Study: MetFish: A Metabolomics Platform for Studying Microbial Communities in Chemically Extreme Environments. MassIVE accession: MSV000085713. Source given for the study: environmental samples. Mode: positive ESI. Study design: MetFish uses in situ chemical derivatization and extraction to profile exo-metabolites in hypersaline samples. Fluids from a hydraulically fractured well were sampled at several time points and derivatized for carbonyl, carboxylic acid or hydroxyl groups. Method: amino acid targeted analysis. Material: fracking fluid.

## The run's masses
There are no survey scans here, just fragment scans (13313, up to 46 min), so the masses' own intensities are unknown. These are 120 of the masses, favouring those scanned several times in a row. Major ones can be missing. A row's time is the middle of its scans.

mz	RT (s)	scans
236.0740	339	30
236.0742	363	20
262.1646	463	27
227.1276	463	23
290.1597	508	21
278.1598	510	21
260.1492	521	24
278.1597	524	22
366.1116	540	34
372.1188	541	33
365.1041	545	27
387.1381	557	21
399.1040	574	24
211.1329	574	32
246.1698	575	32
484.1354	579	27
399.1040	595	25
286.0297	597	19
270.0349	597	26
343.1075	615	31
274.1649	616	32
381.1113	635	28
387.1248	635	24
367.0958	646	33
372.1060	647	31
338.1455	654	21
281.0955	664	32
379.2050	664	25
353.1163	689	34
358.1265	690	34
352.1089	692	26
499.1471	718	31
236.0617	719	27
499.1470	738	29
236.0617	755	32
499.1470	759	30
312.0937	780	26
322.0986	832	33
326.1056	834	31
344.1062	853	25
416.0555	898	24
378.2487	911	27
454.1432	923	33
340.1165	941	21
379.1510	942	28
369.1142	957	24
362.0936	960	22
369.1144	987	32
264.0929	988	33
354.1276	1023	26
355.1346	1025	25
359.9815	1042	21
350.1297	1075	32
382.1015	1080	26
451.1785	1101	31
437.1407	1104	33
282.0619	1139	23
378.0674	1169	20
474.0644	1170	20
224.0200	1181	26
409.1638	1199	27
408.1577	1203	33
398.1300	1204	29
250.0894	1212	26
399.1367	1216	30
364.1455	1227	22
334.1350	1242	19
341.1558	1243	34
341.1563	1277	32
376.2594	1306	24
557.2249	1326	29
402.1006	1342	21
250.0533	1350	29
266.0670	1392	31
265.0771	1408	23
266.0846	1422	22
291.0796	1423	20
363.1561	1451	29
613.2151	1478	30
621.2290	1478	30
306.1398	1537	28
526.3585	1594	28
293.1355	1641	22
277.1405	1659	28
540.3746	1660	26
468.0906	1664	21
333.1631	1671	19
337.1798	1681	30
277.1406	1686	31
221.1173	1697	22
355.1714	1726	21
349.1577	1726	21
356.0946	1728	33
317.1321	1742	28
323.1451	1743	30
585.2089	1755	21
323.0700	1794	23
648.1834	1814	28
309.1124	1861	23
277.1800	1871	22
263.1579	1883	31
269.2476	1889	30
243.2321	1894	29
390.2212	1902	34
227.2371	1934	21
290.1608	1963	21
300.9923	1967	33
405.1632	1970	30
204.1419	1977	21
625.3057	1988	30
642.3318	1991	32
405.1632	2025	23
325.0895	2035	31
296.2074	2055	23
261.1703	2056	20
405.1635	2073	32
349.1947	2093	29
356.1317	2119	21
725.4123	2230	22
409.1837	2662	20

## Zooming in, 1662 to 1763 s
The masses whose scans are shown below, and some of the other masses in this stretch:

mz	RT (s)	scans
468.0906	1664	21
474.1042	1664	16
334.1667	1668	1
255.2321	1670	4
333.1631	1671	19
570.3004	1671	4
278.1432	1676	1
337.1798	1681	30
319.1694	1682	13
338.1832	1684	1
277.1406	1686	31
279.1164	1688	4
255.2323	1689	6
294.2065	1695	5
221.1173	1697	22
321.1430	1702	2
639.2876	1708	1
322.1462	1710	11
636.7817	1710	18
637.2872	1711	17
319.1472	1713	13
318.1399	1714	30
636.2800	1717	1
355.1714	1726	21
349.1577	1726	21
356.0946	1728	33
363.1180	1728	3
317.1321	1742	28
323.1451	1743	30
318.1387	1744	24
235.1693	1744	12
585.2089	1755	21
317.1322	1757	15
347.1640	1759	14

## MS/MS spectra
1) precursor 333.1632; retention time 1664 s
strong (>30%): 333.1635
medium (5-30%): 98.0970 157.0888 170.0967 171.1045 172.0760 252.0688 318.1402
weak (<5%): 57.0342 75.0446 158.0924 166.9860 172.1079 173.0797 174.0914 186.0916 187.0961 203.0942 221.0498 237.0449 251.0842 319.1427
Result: [M+H]+ of C18H24N2O2S; a weak lead is N-cyclohexyl-5-(dimethylamino)naphthalene-1-sulfonamide, CN(C)c1cccc2c(S(=O)(=O)NC3CCCCC3)cccc12 or something close to it. (p = 0.51). Likely class: Naphthalenes.
Possible structures for C18H24N2O2S [M+H]+ (probability): 0.41 N-cyclohexyl-5-(dimethylamino)naphthalene-1-sulfonamide, CN(C)c1cccc2c(S(=O)(=O)NC3CCCCC3)cccc12 | 0.59 something else

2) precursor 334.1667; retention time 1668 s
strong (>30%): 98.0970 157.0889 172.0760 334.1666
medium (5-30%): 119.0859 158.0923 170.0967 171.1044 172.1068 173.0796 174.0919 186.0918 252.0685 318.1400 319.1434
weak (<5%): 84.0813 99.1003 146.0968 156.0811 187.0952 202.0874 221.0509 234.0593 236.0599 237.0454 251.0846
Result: Ion C18H25N2O2S+, likely [M+H]+ of C18H24N2O2S; structure open. The selected precursor is its M+1 isotope peak. (p = 0.91)

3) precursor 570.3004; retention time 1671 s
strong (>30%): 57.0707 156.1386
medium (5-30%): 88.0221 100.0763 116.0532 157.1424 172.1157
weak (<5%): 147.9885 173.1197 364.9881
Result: Fragments with one fitting formula: 156.1386 C9H18NO+, 100.0763 C5H10NO+.

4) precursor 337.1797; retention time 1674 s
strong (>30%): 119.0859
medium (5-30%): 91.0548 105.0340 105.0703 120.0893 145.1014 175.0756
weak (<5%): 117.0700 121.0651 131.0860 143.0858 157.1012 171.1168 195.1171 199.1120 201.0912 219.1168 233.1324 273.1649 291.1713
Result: Ion C22H25O3+, likely [M+H]+ of C22H24O3; structure open. (p = 0.81)

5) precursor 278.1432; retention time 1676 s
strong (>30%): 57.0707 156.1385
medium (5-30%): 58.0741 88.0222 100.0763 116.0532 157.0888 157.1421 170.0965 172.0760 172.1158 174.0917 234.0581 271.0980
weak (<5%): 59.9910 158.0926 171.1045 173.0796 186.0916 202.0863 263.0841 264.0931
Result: Fragments with one fitting formula: 156.1385 C9H18NO+, 100.0763 C5H10NO+.

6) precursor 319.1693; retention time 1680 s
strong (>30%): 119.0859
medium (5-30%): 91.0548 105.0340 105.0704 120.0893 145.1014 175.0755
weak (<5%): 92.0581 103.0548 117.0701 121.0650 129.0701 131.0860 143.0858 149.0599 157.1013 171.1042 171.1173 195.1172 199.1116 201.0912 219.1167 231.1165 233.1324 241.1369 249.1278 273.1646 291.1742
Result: Elutes with scan 4, and together they fit one molecule, C22H24O3, as [M+H]+ there and [M+H-H2O]+ here. The ion is then C22H23O2+.

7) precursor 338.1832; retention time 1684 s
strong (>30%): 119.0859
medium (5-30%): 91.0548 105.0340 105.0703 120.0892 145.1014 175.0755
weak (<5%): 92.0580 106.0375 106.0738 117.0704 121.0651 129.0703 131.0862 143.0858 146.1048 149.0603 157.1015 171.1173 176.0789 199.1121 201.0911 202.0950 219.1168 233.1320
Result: Ion C22H25O3+, likely [M+H]+ of C22H24O3; structure open. The selected precursor is its M+1 isotope peak. (p = 0.74)

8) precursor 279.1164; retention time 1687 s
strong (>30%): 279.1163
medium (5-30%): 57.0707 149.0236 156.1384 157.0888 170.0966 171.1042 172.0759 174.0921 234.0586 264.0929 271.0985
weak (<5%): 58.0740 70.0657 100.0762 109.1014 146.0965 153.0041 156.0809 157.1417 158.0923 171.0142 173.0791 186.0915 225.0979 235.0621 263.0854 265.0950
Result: Ion C14H19N2O2S+, likely [M+H]+ of C14H18N2O2S; structure open. (p = 0.94). Likely class: Naphthalenes.
Possible structures for C14H18N2O2S [M+H]+ (probability): 0.21 5-(dimethylamino)-N,N-dimethylnaphthalene-1-sulfonamide, CN(C)c1cccc2c(S(=O)(=O)N(C)C)cccc12 | 0.17 5-(dimethylamino)-N-ethylnaphthalene-1-sulfonamide, CCNS(=O)(=O)c1cccc2c(N(C)C)cccc12 | 0.62 something else

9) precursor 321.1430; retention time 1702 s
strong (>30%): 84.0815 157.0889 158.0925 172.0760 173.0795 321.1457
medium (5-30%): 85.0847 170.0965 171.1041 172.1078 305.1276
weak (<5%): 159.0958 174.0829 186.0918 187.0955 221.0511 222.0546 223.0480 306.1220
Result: Fragments with one fitting formula: 172.0760 C11H10NO+, 84.0815 C5H10N+. Possible markers: 84.0815 (lysine or pipecolate immonium).

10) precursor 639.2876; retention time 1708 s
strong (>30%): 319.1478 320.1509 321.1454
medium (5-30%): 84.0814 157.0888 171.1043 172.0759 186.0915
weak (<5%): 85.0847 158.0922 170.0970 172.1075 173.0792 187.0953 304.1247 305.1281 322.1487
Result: Fragments with one fitting formula: 172.0759 C11H10NO+, 84.0814 C5H10N+.

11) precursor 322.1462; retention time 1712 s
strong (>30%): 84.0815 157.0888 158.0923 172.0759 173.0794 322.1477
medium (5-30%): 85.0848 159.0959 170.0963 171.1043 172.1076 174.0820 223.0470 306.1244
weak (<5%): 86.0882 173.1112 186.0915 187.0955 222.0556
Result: Fragments with one fitting formula: 172.0759 C11H10NO+, 84.0815 C5H10N+. Possible markers: 84.0815 (lysine or pipecolate immonium).

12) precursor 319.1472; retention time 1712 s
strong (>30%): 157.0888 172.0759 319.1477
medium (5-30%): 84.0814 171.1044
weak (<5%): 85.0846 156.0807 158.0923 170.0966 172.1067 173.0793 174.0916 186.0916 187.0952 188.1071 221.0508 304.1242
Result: [M+H]+ of C17H22N2O2S, probably N,N-dimethyl-5-piperidin-1-ylsulfonylnaphthalen-1-amine, CN(C)c1cccc2c(S(=O)(=O)N3CCCCC3)cccc12. (p = 0.74). Likely class: Naphthalenes.
Possible structures for C17H22N2O2S [M+H]+ (probability): 0.74 N,N-dimethyl-5-piperidin-1-ylsulfonylnaphthalen-1-amine, CN(C)c1cccc2c(S(=O)(=O)N3CCCCC3)cccc12 | 0.26 something else

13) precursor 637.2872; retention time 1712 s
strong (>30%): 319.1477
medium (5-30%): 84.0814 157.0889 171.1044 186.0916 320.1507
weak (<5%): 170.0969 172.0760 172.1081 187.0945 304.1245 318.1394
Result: Best ion formula, uncertain: C34H45N4O4S2+.

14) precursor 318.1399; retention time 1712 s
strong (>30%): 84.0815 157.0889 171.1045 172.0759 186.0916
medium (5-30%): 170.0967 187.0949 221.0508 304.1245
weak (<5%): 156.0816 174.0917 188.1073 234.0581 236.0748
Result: Fragments with one fitting formula: 84.0815 C5H10N+. Possible markers: 84.0815 (lysine or pipecolate immonium).

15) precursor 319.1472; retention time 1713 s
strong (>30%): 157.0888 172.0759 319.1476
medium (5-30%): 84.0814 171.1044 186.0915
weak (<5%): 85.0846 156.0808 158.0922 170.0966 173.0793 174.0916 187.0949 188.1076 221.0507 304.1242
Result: [M+H]+ of C17H22N2O2S, probably N,N-dimethyl-5-piperidin-1-ylsulfonylnaphthalen-1-amine, CN(C)c1cccc2c(S(=O)(=O)N3CCCCC3)cccc12. (p = 0.74). Likely class: Naphthalenes.
Possible structures for C17H22N2O2S [M+H]+ (probability): 0.74 N,N-dimethyl-5-piperidin-1-ylsulfonylnaphthalen-1-amine, CN(C)c1cccc2c(S(=O)(=O)N3CCCCC3)cccc12 | 0.26 something else

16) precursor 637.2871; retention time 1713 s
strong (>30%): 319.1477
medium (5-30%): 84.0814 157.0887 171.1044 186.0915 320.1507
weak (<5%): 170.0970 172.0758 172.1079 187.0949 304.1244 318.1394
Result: Best ion formula, uncertain: C34H45N4O4S2+.

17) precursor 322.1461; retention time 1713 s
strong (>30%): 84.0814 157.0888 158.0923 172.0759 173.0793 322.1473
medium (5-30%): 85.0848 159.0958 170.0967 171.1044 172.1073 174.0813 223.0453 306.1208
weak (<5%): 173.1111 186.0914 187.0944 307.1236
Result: Fragments with one fitting formula: 84.0814 C5H10N+. Possible markers: 84.0814 (lysine or pipecolate immonium).

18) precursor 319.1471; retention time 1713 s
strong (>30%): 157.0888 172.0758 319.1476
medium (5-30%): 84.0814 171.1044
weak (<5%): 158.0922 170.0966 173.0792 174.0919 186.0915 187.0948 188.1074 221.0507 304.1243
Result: [M+H]+ of C17H22N2O2S, probably N,N-dimethyl-5-piperidin-1-ylsulfonylnaphthalen-1-amine, CN(C)c1cccc2c(S(=O)(=O)N3CCCCC3)cccc12. (p = 0.74).
Possible structures for C17H22N2O2S [M+H]+ (probability): 0.74 N,N-dimethyl-5-piperidin-1-ylsulfonylnaphthalen-1-amine, CN(C)c1cccc2c(S(=O)(=O)N3CCCCC3)cccc12 | 0.26 something else

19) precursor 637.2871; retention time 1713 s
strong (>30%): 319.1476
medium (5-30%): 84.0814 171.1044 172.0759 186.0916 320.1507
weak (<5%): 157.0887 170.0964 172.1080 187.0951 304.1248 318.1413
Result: Best ion formula, uncertain: C34H45N4O4S2+.

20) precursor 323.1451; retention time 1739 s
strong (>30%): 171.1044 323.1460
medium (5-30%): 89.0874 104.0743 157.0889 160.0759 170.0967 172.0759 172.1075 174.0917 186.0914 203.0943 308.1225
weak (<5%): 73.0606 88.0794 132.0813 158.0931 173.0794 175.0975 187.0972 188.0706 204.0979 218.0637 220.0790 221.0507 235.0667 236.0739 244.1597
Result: No confident match or formula.

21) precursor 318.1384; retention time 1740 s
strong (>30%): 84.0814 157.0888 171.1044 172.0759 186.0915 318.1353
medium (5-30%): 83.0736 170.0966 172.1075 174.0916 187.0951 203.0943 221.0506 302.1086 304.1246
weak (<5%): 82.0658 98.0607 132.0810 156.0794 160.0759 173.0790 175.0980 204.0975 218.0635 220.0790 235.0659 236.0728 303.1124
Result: Fragments with one fitting formula: 174.0916 C11H12NO+, 84.0814 C5H10N+. Possible markers: 84.0814 (lysine or pipecolate immonium).

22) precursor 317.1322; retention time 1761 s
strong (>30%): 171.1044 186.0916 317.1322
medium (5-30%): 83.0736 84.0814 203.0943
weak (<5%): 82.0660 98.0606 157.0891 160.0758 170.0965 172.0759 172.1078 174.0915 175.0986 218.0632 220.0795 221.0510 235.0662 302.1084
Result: Ion C17H21N2O2S+, likely [M+H]+ of C17H20N2O2S; structure open. (p = 0.82) Likely class: Naphthalenes.

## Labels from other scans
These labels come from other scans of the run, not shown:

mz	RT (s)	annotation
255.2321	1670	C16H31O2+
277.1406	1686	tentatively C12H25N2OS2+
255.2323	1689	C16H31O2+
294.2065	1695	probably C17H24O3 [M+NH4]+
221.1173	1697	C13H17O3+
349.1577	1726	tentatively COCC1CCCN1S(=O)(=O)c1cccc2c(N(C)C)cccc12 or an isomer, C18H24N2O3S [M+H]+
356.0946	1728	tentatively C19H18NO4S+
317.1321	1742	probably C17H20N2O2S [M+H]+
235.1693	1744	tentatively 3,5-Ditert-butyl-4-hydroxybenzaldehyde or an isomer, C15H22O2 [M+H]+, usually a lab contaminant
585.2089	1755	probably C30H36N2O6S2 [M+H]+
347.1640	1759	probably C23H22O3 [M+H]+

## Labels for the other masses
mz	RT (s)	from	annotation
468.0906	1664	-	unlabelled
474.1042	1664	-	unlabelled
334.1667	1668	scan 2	perhaps an isotope peak of C18H25N2O2S+
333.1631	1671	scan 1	tentatively N-cyclohexyl-5-(dimethylamino)naphthalene-1-sulfonamide or an isomer, C18H24N2O2S [M+H]+
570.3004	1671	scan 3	unlabelled
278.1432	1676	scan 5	unlabelled
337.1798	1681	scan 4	probably C22H24O3 [M+H]+
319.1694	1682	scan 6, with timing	probably [M+H-H2O]+ of the molecule that gives 337.1798 (C22H24O3)
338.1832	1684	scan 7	perhaps an isotope peak of C22H25O3+
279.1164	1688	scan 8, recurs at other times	probably C14H18N2O2S [M+H]+ (perhaps background, or a peak's tail)
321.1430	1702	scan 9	unlabelled
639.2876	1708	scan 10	unlabelled
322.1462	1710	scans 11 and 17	unlabelled
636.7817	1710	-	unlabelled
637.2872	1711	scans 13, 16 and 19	tentatively C34H45N4O4S2+
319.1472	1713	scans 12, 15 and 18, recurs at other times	likely N,N-dimethyl-5-piperidin-1-ylsulfonylnaphthalen-1-amine, C17H22N2O2S [M+H]+ (perhaps background, or a peak's tail)
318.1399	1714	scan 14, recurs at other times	unlabelled (perhaps background, or a peak's tail)
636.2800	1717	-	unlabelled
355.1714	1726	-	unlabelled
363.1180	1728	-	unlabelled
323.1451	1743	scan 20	unlabelled
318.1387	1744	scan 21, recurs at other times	unlabelled (perhaps background, or a peak's tail)
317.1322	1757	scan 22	probably C17H20N2O2S [M+H]+

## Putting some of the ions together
- At 1681 s, 2 masses probably come from one molecule, C22H24O3: 337.1798 [M+H]+ and 319.1694 [M+H-H2O]+.